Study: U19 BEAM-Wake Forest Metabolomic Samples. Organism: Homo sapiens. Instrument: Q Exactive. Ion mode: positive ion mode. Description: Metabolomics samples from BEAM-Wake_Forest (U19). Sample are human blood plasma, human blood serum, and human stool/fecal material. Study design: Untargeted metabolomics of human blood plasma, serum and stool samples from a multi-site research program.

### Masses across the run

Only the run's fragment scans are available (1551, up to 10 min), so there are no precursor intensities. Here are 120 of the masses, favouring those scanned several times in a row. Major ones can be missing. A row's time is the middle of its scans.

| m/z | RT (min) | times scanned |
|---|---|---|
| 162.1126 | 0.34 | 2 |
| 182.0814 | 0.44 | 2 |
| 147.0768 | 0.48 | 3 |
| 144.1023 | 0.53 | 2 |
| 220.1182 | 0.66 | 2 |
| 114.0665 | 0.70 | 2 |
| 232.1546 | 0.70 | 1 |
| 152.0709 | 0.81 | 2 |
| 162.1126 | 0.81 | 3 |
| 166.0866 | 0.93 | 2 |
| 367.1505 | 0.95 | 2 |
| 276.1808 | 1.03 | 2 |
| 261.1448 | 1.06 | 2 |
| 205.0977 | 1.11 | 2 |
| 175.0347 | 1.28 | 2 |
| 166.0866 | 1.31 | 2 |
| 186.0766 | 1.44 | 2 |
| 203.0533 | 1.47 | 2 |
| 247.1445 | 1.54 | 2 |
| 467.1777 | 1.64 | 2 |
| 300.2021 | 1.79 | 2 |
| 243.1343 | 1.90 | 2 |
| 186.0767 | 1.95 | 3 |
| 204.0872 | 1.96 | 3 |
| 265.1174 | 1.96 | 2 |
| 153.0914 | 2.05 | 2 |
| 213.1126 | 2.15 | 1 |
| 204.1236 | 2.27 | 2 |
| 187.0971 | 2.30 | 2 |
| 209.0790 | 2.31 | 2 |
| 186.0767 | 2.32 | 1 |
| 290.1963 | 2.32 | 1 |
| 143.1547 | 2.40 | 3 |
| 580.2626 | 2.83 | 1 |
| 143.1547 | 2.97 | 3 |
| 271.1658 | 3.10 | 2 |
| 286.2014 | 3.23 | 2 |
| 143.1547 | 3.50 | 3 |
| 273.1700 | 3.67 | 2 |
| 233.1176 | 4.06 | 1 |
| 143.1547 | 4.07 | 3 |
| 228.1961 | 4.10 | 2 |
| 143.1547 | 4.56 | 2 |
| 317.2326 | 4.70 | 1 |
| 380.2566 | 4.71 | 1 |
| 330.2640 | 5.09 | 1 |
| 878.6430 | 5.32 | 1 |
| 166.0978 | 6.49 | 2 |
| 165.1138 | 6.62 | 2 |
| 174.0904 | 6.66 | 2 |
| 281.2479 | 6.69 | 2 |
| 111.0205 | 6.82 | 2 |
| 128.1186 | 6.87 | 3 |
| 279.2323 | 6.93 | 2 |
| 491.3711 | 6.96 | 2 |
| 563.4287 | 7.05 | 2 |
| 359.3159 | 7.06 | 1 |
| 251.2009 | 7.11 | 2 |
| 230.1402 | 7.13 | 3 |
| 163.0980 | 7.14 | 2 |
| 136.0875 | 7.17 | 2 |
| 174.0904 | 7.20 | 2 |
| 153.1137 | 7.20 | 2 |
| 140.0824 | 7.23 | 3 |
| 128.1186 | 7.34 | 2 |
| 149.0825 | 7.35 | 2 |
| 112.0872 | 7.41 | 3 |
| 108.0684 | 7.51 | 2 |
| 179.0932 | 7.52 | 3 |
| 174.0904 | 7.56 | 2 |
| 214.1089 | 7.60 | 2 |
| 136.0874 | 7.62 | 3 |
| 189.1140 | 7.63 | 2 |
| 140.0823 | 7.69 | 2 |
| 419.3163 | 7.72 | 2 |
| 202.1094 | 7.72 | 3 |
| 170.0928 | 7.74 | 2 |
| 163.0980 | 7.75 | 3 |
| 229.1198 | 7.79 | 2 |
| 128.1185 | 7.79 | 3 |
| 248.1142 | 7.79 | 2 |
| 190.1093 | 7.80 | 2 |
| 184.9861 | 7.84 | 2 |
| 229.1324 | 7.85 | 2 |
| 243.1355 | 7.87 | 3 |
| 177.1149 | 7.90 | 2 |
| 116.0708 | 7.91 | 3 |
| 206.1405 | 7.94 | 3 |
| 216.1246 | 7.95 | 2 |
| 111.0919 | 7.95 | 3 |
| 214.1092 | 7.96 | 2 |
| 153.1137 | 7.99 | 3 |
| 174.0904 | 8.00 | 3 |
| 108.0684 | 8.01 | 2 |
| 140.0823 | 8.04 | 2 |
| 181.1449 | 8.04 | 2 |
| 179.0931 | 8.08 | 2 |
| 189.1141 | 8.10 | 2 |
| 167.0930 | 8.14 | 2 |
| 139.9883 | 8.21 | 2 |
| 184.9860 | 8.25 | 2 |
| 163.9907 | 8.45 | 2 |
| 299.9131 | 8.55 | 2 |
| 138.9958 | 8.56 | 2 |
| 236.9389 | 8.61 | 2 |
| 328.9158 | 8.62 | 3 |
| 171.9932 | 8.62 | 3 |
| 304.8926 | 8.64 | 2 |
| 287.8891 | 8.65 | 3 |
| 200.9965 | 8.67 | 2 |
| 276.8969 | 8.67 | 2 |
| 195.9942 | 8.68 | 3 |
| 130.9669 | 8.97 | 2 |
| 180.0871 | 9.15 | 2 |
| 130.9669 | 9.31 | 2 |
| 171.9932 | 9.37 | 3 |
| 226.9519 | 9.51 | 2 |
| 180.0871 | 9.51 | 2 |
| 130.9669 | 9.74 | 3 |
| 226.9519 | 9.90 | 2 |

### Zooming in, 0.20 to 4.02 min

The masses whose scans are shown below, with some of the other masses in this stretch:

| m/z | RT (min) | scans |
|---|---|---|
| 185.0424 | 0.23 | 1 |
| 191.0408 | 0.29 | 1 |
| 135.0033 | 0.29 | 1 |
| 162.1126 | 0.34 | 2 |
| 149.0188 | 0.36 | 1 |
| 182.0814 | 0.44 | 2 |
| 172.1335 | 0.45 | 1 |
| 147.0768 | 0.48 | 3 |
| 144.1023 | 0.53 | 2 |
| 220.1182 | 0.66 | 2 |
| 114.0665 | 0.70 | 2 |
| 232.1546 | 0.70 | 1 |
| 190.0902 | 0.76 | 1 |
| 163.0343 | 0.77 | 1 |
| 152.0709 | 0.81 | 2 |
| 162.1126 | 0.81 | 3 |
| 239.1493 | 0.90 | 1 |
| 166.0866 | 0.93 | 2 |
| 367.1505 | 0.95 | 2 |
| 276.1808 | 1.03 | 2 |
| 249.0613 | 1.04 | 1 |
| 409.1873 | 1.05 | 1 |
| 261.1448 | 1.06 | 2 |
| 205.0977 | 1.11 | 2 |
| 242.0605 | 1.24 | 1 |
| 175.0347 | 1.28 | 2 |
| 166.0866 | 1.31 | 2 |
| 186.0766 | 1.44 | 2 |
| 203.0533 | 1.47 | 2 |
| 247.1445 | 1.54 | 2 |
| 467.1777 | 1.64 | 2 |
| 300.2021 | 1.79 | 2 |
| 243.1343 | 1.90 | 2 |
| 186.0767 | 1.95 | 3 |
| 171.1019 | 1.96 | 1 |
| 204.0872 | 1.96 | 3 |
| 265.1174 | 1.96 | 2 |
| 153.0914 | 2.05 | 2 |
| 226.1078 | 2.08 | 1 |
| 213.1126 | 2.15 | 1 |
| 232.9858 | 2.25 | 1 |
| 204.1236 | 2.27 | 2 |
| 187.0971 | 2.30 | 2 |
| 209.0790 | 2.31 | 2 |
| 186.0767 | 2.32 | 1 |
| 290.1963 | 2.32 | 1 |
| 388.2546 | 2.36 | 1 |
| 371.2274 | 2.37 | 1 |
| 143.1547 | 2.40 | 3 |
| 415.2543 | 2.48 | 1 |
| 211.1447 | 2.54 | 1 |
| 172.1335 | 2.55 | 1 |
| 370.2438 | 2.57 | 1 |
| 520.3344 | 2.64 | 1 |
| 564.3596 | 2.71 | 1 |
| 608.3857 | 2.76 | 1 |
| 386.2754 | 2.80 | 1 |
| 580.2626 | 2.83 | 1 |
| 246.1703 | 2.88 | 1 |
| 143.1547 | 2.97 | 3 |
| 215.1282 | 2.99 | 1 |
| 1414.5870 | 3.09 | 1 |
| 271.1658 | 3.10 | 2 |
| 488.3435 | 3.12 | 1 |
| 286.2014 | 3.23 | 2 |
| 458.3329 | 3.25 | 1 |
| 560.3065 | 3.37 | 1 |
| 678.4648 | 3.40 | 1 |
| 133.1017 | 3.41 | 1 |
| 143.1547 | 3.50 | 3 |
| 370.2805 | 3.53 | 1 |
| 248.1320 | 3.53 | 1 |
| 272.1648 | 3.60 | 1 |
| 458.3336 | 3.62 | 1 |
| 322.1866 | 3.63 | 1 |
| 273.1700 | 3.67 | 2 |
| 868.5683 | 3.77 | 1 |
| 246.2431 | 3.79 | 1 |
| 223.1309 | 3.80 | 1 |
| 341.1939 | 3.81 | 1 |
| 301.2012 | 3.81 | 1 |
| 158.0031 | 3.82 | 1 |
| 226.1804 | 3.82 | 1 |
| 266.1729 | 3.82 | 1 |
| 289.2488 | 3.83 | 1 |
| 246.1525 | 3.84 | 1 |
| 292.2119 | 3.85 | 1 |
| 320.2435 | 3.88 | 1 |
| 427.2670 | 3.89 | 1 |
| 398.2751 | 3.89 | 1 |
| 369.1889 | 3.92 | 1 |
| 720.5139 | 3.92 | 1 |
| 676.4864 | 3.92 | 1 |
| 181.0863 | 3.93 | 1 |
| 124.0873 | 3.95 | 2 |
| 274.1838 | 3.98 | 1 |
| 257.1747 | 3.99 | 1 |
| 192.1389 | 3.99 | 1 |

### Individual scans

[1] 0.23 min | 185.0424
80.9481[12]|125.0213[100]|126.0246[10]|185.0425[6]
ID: Likely formula C6H10O5 ([M+Na]+, ion C6H10NaO5+).
Assigned peaks:
125.0213: C4H6NaO3+ loss of C2H4O2
185.0425: precursor
Candidates for C6H10O5 [M+Na]+, with the chance of each:
Meglutol, CC(O)(CC(=O)O)CC(=O)O, p=0.18
(1-acetyloxy-1-hydroxyethyl) acetate, CC(=O)OC(C)(O)OC(C)=O, p=0.10
other, p=0.72

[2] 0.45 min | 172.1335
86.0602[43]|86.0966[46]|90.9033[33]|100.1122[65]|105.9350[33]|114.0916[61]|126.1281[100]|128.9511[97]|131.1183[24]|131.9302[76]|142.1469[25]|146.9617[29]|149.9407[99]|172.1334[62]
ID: Likely formula C9H17NO2 ([M+H]+, ion C9H18NO2+). Much of the strong signal is not assigned to this ion.

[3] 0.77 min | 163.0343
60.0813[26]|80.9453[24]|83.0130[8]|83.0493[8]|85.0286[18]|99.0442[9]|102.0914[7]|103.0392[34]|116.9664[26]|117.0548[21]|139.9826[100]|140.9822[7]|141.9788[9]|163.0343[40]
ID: Small ions: 85.0286 C4H5O2+. Possible markers: 85.0286 (the acylcarnitine marker). No formula scored well. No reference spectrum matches.

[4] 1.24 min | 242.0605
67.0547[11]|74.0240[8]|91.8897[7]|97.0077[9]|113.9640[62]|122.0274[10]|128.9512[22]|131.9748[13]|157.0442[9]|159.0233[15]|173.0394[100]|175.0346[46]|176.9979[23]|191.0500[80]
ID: Small ions: 74.0240 C2H4NO2+, 67.0547 C5H7+. No formula scored well. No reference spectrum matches.

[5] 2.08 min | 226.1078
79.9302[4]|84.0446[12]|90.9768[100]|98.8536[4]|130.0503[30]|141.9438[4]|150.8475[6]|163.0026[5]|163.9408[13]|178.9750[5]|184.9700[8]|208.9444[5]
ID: Ion formula probably C11H16NO4+. This scan alone may not settle the call. Much of the strong signal is not assigned to this ion.

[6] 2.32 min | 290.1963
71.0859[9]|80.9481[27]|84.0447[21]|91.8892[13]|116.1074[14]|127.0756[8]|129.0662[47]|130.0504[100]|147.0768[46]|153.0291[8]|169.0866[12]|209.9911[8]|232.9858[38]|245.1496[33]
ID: Ion formula probably C14H28NO5+. This scan alone may not settle the call.

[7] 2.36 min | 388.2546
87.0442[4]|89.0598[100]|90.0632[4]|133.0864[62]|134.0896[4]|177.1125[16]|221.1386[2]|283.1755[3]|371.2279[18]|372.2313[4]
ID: Likely Octaethylene glycol, OCCOCCOCCOCCOCCOCCOCCOCCO (C16H34O9, [M+NH4]+). Class: Organooxygen compounds.
Assigned peaks:
89.0598: C4H9O2+ (*CCOCCO)
133.0864: C6H13O3+ (*CCOCCOCCO)
177.1125: C8H17O4+ (*CCOCCOCCOCCO)
371.2279: C16H35O9+ loss of NH3
Candidates for C16H34O9 [M+NH4]+, with the chance of each:
Octaethylene glycol, OCCOCCOCCOCCOCCOCCOCCOCCO, p=0.75
other, p=0.25

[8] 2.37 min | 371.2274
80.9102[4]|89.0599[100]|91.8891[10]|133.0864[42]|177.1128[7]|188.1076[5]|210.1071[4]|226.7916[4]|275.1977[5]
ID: Appears at about the same time as scan 7, and together they fit one molecule, C16H34O9, as [M+NH4]+ there and [M+H]+ here. Likely Octaethylene glycol, OCCOCCOCCOCCOCCOCCOCCOCCO (C16H34O9, [M+H]+). Class: Organooxygen compounds.
Assigned peaks:
89.0599: C4H9O2+ (*CCOCCO)
133.0864: C6H13O3+ (*CCOCCOCCO)
177.1128: C8H17O4+ (*CCOCCOCCOCCO)
Candidates for C16H34O9 [M+H]+, with the chance of each:
Octaethylene glycol, OCCOCCOCCOCCOCCOCCOCCOCCO, p=0.90
other, p=0.10

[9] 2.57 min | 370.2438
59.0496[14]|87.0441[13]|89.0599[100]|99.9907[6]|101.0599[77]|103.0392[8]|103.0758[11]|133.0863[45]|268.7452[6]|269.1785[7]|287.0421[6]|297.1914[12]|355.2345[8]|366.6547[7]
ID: Ion formula probably C16H36NO8+.
Assigned peaks:
59.0496: C3H7O+
87.0441: C4H7O2+
89.0599: C4H9O2+
101.0599: C5H9O2+
103.0392: C4H7O3+
103.0758: C5H11O2+
133.0863: C6H13O3+
297.1914: C13H29O7+ loss of C3H7NO

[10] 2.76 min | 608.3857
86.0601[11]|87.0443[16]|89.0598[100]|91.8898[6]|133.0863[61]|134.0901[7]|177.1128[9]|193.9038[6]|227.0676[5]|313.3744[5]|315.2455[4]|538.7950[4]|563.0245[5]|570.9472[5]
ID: Likely HO-PEG13-OH, OCCOCCOCCOCCOCCOCCOCCOCCOCCOCCOCCOCCOCCO (C26H54O14, [M+NH4]+). Class: Organooxygen compounds. This scan alone may not settle the call.
Assigned peaks:
87.0443: C4H7O2+
89.0598: C4H9O2+ (*CCOCCO)
133.0863: C6H13O3+ (*CCOCCOCCO)
177.1128: C8H17O4+ (*CCOCCOCCOCCO)
Candidates for C26H54O14 [M+NH4]+, with the chance of each:
HO-PEG13-OH, OCCOCCOCCOCCOCCOCCOCCOCCOCCOCCOCCOCCOCCO, p=0.74
other, p=0.26

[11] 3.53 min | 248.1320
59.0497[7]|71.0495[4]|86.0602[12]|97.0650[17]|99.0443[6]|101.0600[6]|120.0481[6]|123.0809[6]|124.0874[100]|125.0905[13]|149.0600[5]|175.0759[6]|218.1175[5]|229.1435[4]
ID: Small ions: 101.0600 C5H9O2+, 99.0443 C5H7O2+, 97.0650 C6H9O+, 86.0602 C4H8NO+, 59.0497 C3H7O+. No formula scored well. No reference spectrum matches.

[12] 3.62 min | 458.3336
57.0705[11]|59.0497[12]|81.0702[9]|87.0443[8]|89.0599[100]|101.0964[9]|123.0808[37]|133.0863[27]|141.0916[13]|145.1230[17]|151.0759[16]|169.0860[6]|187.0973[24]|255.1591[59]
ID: Small ions: 151.0759 C9H11O2+, 145.1230 C8H17O2+, 141.0916 C8H13O2+, 133.0863 C6H13O3+, 123.0808 C8H11O+, 101.0964 C6H13O+, 89.0599 C4H9O2+, 87.0443 C4H7O2+, 81.0702 C6H9+, 59.0497 C3H7O+, 57.0705 C4H9+. Possible markers: 133.0863 (polyethylene glycol unit), 89.0599 (polyethylene glycol unit). No formula scored well. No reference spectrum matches.

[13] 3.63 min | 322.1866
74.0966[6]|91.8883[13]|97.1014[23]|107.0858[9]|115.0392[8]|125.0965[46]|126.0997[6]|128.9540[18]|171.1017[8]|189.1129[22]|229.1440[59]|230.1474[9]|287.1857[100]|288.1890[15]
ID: Small ions: 171.1017 C9H15O3+, 125.0965 C8H13O+, 115.0392 C5H7O3+, 107.0858 C8H11+, 97.1014 C7H13+, 74.0966 C4H12N+. No formula scored well. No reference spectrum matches.

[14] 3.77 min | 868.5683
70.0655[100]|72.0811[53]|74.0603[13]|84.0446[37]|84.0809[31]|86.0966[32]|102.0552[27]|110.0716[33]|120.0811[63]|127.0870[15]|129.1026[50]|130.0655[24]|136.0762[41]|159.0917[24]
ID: Small ions: 159.0917 C10H11N2+, 136.0762 C8H10NO+, 130.0655 C9H8N+, 129.1026 C6H13N2O+, 127.0870 C6H11N2O+, 120.0811 C8H10N+, 110.0716 C5H8N3+, 102.0552 C4H8NO2+, 86.0966 C5H12N+, 84.0809 C5H10N+, 84.0446 C4H6NO+, 74.0603 C3H8NO+, 72.0811 C4H10N+, 70.0655 C4H8N+. Possible markers: 159.0917 (tryptophan immonium), 136.0762 (tyrosine immonium), 130.0655 (indole methylene). No formula scored well. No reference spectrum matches.

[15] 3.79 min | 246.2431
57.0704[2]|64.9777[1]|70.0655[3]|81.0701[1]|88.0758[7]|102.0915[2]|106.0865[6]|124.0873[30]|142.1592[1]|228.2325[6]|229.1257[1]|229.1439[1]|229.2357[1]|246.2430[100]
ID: Ion formula C14H32NO2+; adduct and structure open.

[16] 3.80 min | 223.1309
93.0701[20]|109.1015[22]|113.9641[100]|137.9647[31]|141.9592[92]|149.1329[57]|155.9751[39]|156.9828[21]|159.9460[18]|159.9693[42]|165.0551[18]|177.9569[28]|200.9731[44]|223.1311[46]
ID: Ion formula C11H20NaO3+; adduct and structure open. This ion alone may not settle the call. Much of the strong signal is not assigned to this ion.

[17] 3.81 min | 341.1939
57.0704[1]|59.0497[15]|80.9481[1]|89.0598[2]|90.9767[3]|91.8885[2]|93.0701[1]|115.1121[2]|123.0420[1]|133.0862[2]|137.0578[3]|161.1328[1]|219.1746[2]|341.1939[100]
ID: Likely formula C16H30O6 ([M+Na]+, ion C16H30NaO6+). This scan alone may not settle the call.
Assigned peaks:
57.0704: C4H9+
59.0497: C3H7O+
89.0598: C4H9O2+
93.0701: C7H9+
115.1121: C7H15O+
123.0420: C5H8NaO2+
133.0862: C6H13O3+
137.0578: C6H10NaO2+
161.1328: C12H17+
219.1746: C15H23O+
341.1939: precursor

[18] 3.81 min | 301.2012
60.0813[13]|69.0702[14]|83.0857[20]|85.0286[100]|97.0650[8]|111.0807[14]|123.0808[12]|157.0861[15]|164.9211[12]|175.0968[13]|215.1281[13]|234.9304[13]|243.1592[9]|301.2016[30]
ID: Ion formula probably C16H29O5+. This scan alone may not settle the call.
Assigned peaks:
69.0702: C5H9+
83.0857: C6H11+
85.0286: C4H5O2+
97.0650: C6H9O+
111.0807: C7H11O+
123.0808: C8H11O+
157.0861: C8H13O3+
175.0968: C8H15O4+
215.1281: C11H19O4+ loss of C5H10O
243.1592: C13H23O4+ loss of C3H6O
301.2016: precursor

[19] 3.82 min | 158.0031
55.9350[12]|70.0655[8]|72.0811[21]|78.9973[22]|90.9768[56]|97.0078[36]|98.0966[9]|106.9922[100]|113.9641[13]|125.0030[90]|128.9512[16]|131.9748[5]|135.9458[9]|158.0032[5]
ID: No formula scored well. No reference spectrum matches.

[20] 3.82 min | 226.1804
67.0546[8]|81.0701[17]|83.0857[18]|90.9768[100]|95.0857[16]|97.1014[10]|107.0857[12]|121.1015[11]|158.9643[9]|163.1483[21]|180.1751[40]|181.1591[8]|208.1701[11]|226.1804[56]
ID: Ion formula probably C13H24NO2+.
Assigned peaks:
67.0546: C5H7+
81.0701: C6H9+
83.0857: C6H11+
95.0857: C7H11+
97.1014: C7H13+
107.0857: C8H11+
121.1015: C9H13+
163.1483: C12H19+ loss of CH5NO2
180.1751: C12H22N+ loss of CH2O2
181.1591: C12H21O+ loss of CH3NO
208.1701: C13H22NO+ loss of H2O
226.1804: precursor

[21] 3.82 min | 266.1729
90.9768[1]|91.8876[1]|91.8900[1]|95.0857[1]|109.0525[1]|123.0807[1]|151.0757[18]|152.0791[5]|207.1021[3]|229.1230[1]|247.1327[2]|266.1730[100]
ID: Ion formula C13H25NNaO3+; adduct and structure open. This ion alone may not settle the call.

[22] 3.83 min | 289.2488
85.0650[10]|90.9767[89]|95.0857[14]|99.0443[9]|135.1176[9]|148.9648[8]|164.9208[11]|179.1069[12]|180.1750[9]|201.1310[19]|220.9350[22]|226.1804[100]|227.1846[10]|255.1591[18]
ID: Small ions: 95.0857 C7H11+, 85.0650 C5H9O+. No formula scored well. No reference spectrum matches.

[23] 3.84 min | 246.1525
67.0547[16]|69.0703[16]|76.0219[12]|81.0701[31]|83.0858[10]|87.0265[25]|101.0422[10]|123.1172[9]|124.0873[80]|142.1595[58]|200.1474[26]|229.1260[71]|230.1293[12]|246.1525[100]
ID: Ion formula C12H24NO2S+; adduct and structure open.
Assigned peaks:
67.0547: C5H7+
69.0703: C5H9+
76.0219: C2H6NS+
81.0701: C6H9+
83.0858: C6H11+
87.0265: C4H7S+
101.0422: C5H9S+
123.1172: C9H15+
142.1595: C9H20N+
200.1474: C11H22NS+ loss of CH2O2
229.1260: C12H21O2S+ loss of NH3
246.1525: precursor

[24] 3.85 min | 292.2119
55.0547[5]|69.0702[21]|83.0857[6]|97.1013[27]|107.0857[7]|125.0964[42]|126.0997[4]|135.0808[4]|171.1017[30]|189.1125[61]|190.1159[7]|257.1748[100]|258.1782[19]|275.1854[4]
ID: Tentatively neopentyl glycol azelate, CC(C)(CO)COC(=O)CCCCCCCC(=O)O (C14H26O5, [M+NH4]+). Class: Hydroxy acids and derivatives.
Assigned peaks:
55.0547: C4H7+
69.0702: C5H9+
83.0857: C6H11+
97.1013: C7H13+
107.0857: C8H11+
125.0964: C8H13O+
135.0808: C9H11O+
189.1125: C9H17O4+
257.1748: C14H25O4+ loss of H2O + NH3
275.1854: C14H27O5+ loss of NH3
Candidates for C14H26O5 [M+NH4]+, with the chance of each:
neopentyl glycol azelate, CC(C)(CO)COC(=O)CCCCCCCC(=O)O, p=0.54
9-(5-hydroxypentoxy)-9-oxononanoic acid, O=C(O)CCCCCCCC(=O)OCCCCCO, p=0.04
other, p=0.42

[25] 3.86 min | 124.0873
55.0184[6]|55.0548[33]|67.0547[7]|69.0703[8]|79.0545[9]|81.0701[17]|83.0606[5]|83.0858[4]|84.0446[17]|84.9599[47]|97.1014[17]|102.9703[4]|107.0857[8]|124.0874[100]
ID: Ion formula probably C6H10N3+.

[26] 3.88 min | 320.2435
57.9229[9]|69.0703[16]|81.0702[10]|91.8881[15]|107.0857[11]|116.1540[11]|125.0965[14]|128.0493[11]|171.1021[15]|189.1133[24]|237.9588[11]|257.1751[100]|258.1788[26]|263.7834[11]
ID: Likely formula C16H30O5 ([M+NH4]+, ion C16H34NO5+).
Assigned peaks:
69.0703: C5H9+
81.0702: C6H9+
107.0857: C8H11+
125.0965: C8H13O+
171.1021: C9H15O3+
189.1133: C9H17O4+
257.1751: C14H25O4+

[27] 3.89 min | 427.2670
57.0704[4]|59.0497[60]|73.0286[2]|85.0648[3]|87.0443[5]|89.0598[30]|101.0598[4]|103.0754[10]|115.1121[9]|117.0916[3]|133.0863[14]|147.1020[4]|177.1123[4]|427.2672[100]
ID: Likely formula C21H40O7 ([M+Na]+, ion C21H40NaO7+). This ion alone may not settle the call.
Assigned peaks:
57.0704: C4H9+
59.0497: C3H7O+
85.0648: C5H9O+
87.0443: C4H7O2+
89.0598: C4H9O2+
101.0598: C5H9O2+
103.0754: C5H11O2+
115.1121: C7H15O+
117.0916: C6H13O2+
133.0863: C6H13O3+
147.1020: C7H15O3+
177.1123: C8H17O4+
427.2672: precursor

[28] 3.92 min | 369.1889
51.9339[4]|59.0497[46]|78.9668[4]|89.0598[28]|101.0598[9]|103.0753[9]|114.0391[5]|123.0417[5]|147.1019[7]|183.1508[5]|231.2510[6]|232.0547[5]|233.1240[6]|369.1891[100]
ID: Ion formula probably C17H30NaO7+. This ion alone may not settle the call.
Assigned peaks:
59.0497: C3H7O+
89.0598: C4H9O2+
101.0598: C5H9O2+
103.0753: C5H11O2+
123.0417: C5H8NaO2+
147.1019: C7H15O3+
369.1891: precursor

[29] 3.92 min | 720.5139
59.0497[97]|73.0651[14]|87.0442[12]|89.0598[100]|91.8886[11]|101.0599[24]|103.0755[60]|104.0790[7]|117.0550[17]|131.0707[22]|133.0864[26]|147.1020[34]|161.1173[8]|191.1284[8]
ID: Small ions: 161.1173 C8H17O3+, 147.1020 C7H15O3+, 133.0864 C6H13O3+, 131.0707 C6H11O3+, 117.0550 C5H9O3+, 103.0755 C5H11O2+, 101.0599 C5H9O2+, 89.0598 C4H9O2+, 87.0442 C4H7O2+, 73.0651 C4H9O+, 59.0497 C3H7O+. Possible markers: 133.0864 (polyethylene glycol unit), 89.0598 (polyethylene glycol unit). No formula scored well. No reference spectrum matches.

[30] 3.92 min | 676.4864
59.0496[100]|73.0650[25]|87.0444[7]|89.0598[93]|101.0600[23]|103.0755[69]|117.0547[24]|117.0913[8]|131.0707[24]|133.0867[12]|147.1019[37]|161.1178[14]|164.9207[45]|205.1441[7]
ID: Likely formula C32H66O13 ([M+NH4]+, ion C32H70NO13+). Class: Organooxygen compounds.
Assigned peaks:
59.0496: C3H7O+
73.0650: C4H9O+
87.0444: C4H7O2+
89.0598: C4H9O2+
101.0600: C5H9O2+
103.0755: C5H11O2+
117.0547: C5H9O3+
117.0913: C6H13O2+
131.0707: C6H11O3+
133.0867: C6H13O3+
147.1019: C7H15O3+
161.1178: C8H17O3+
205.1441: C10H21O4+
Candidates for C32H66O13 [M+NH4]+, with the chance of each:
CCCCCCCOCCOCCOCCOCCOCCOCCOCCOCCOCCOCCOCCOCCOC, p=0.49
other, p=0.51

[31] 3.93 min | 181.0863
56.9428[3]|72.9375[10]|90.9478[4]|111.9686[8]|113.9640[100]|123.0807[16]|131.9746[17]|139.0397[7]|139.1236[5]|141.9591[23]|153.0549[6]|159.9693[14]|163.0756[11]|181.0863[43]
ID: Ion formula probably C10H13O3+. Much of the strong signal is not assigned to this ion.

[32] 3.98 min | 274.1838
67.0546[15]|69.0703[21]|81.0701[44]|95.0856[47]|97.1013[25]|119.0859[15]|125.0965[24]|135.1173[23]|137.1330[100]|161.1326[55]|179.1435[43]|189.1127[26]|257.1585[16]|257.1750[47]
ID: Ion formula C14H28NO2S+; adduct and structure open. This scan alone may not settle the call.
Assigned peaks:
67.0546: C5H7+
69.0703: C5H9+
81.0701: C6H9+
95.0856: C7H11+
97.1013: C7H13+
119.0859: C9H11+
125.0965: C8H13O+
135.1173: C10H15+
137.1330: C10H17+
161.1326: C12H17+
179.1435: C12H19O+

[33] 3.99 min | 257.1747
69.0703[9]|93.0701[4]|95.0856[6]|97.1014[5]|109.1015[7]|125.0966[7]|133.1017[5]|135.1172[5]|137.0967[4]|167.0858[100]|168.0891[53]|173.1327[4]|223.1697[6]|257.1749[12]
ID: Ion formula probably C14H25O4+. This scan alone may not settle the call. Much of the strong signal is not assigned to this ion.

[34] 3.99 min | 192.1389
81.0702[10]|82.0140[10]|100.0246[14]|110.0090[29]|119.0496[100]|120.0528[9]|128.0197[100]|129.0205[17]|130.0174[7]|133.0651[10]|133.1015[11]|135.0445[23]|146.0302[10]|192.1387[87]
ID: Ion formula C12H18NO+; adduct and structure open.

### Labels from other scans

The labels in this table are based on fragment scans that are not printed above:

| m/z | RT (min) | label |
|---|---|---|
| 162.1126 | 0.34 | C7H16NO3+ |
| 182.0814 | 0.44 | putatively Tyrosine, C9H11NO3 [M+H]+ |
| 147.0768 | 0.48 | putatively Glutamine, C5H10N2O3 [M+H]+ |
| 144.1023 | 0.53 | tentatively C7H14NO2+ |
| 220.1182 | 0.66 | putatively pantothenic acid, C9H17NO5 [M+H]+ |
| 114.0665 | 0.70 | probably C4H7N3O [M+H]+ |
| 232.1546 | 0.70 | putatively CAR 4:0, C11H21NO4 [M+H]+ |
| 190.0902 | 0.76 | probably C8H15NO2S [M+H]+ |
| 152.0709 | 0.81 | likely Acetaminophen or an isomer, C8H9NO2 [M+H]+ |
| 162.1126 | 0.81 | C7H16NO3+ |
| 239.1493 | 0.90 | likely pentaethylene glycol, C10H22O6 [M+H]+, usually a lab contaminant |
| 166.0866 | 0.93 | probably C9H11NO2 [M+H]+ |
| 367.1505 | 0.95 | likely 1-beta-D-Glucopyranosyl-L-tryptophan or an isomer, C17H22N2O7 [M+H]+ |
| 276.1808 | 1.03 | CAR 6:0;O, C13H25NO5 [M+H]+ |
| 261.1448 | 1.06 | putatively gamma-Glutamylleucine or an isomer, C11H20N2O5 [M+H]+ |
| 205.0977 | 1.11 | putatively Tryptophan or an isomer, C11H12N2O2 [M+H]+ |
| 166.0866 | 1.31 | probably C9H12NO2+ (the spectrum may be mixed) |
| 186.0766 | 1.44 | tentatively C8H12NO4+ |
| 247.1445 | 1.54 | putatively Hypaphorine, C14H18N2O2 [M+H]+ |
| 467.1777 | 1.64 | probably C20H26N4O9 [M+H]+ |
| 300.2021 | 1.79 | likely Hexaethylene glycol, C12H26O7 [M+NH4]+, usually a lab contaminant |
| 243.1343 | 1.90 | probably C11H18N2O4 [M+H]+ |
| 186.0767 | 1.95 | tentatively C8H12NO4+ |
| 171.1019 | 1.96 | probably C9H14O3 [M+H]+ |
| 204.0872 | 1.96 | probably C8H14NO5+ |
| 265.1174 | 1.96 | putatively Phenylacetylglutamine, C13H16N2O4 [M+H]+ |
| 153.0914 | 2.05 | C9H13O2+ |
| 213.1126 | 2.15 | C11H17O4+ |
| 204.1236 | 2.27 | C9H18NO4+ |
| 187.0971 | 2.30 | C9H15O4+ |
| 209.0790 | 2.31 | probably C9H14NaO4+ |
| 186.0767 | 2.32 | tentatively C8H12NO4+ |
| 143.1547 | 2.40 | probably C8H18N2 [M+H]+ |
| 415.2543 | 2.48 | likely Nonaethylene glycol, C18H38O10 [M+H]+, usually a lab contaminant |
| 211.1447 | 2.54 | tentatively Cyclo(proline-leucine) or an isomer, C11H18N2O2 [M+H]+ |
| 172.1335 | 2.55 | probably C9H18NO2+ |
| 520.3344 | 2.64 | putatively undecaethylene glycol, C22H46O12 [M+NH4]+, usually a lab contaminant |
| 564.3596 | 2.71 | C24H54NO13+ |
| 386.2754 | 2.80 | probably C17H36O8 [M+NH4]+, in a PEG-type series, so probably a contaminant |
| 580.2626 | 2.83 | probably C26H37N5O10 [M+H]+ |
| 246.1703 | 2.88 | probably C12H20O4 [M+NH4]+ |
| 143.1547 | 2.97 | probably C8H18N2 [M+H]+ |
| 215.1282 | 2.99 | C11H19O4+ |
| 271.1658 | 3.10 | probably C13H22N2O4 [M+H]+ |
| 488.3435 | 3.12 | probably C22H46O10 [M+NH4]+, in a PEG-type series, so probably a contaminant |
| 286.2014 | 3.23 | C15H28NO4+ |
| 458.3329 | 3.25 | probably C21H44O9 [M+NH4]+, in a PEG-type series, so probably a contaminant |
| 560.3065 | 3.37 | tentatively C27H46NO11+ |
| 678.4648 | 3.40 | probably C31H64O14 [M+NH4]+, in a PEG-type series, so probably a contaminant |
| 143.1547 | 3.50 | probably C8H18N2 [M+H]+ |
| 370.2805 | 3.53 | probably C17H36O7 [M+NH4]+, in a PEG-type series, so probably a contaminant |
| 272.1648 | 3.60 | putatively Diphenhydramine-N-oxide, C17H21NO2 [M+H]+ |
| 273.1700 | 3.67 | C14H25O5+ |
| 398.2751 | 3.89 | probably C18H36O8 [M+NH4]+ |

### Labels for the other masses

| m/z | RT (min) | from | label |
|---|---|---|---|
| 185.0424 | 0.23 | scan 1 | probably C6H10O5 [M+Na]+ |
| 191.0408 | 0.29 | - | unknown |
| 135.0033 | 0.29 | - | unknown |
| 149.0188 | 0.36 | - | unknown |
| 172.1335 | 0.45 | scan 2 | probably C9H17NO2 [M+H]+ (the spectrum may be mixed) |
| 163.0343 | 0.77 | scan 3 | unknown |
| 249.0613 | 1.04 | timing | probably [M+2Na-H]+ of the molecule that gives 205.0977 (putatively Tryptophan or an isomer) |
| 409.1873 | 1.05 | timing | probably [2M+H]+ of the molecule that gives 205.0977 (putatively Tryptophan or an isomer) |
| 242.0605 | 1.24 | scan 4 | unknown |
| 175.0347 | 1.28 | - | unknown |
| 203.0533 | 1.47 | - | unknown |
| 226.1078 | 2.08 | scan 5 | tentatively C11H16NO4+ (the spectrum may be mixed) |
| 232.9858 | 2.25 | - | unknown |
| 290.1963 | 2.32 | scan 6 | tentatively C14H28NO5+ |
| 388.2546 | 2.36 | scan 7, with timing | probably [M+NH4]+ of the molecule that gives 371.2274 (likely Octaethylene glycol), usually a lab contaminant |
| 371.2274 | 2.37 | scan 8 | likely Octaethylene glycol, C16H34O9 [M+H]+, usually a lab contaminant |
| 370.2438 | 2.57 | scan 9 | tentatively C16H36NO8+ |
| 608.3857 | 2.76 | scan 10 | likely HO-PEG13-OH, C26H54O14 [M+NH4]+, usually a lab contaminant |
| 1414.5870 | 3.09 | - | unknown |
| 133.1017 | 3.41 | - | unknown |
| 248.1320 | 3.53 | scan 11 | unknown |
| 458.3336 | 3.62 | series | likely a PEG-type polymer or detergent, one of a series 44.026 Da apart in neutral mass |
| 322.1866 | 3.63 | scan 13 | unknown |
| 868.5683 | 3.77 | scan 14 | unknown |
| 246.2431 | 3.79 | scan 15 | probably C14H32NO2+ |
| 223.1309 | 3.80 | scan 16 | probably C11H20NaO3+ (the spectrum may be mixed) |
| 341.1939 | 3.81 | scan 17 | probably C16H30O6 [M+Na]+ |
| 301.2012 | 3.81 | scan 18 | tentatively C16H29O5+ |
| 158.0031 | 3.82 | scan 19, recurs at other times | unknown (perhaps background, or a peak's tail) |
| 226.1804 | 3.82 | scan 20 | tentatively C13H24NO2+ |
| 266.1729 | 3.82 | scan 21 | probably C13H25NNaO3+ |
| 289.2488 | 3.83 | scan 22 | unknown |
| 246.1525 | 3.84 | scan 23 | C12H24NO2S+ |
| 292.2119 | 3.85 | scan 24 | tentatively neopentyl glycol azelate, C14H26O5 [M+NH4]+, usually a lab contaminant |
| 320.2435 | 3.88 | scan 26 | probably C16H30O5 [M+NH4]+ |
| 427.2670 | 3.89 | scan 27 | probably C21H40O7 [M+Na]+ |
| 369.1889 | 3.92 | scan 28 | tentatively C17H30NaO7+ |
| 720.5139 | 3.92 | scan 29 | unknown |
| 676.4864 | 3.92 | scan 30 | probably C32H66O13 [M+NH4]+ |
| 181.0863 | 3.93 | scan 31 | tentatively C10H13O3+ (the spectrum may be mixed) |
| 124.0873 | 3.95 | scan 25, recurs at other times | tentatively C6H10N3+ (perhaps background, or a peak's tail) |
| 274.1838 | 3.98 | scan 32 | probably C14H28NO2S+ |
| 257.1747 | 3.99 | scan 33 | tentatively C14H25O4+ (the spectrum may be mixed) |
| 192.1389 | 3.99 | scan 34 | probably C12H18NO+ |

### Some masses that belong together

- At 1.11 min, 3 masses probably come from one molecule, putatively Tryptophan or an isomer (C11H12N2O2): 205.0977 [M+H]+, 249.0613 [M+2Na-H]+ and 409.1873 [2M+H]+.
- At 2.37 min, 2 masses probably come from one molecule, likely Octaethylene glycol (C16H34O9), usually a lab contaminant: 371.2274 [M+H]+ and 388.2546 [M+NH4]+.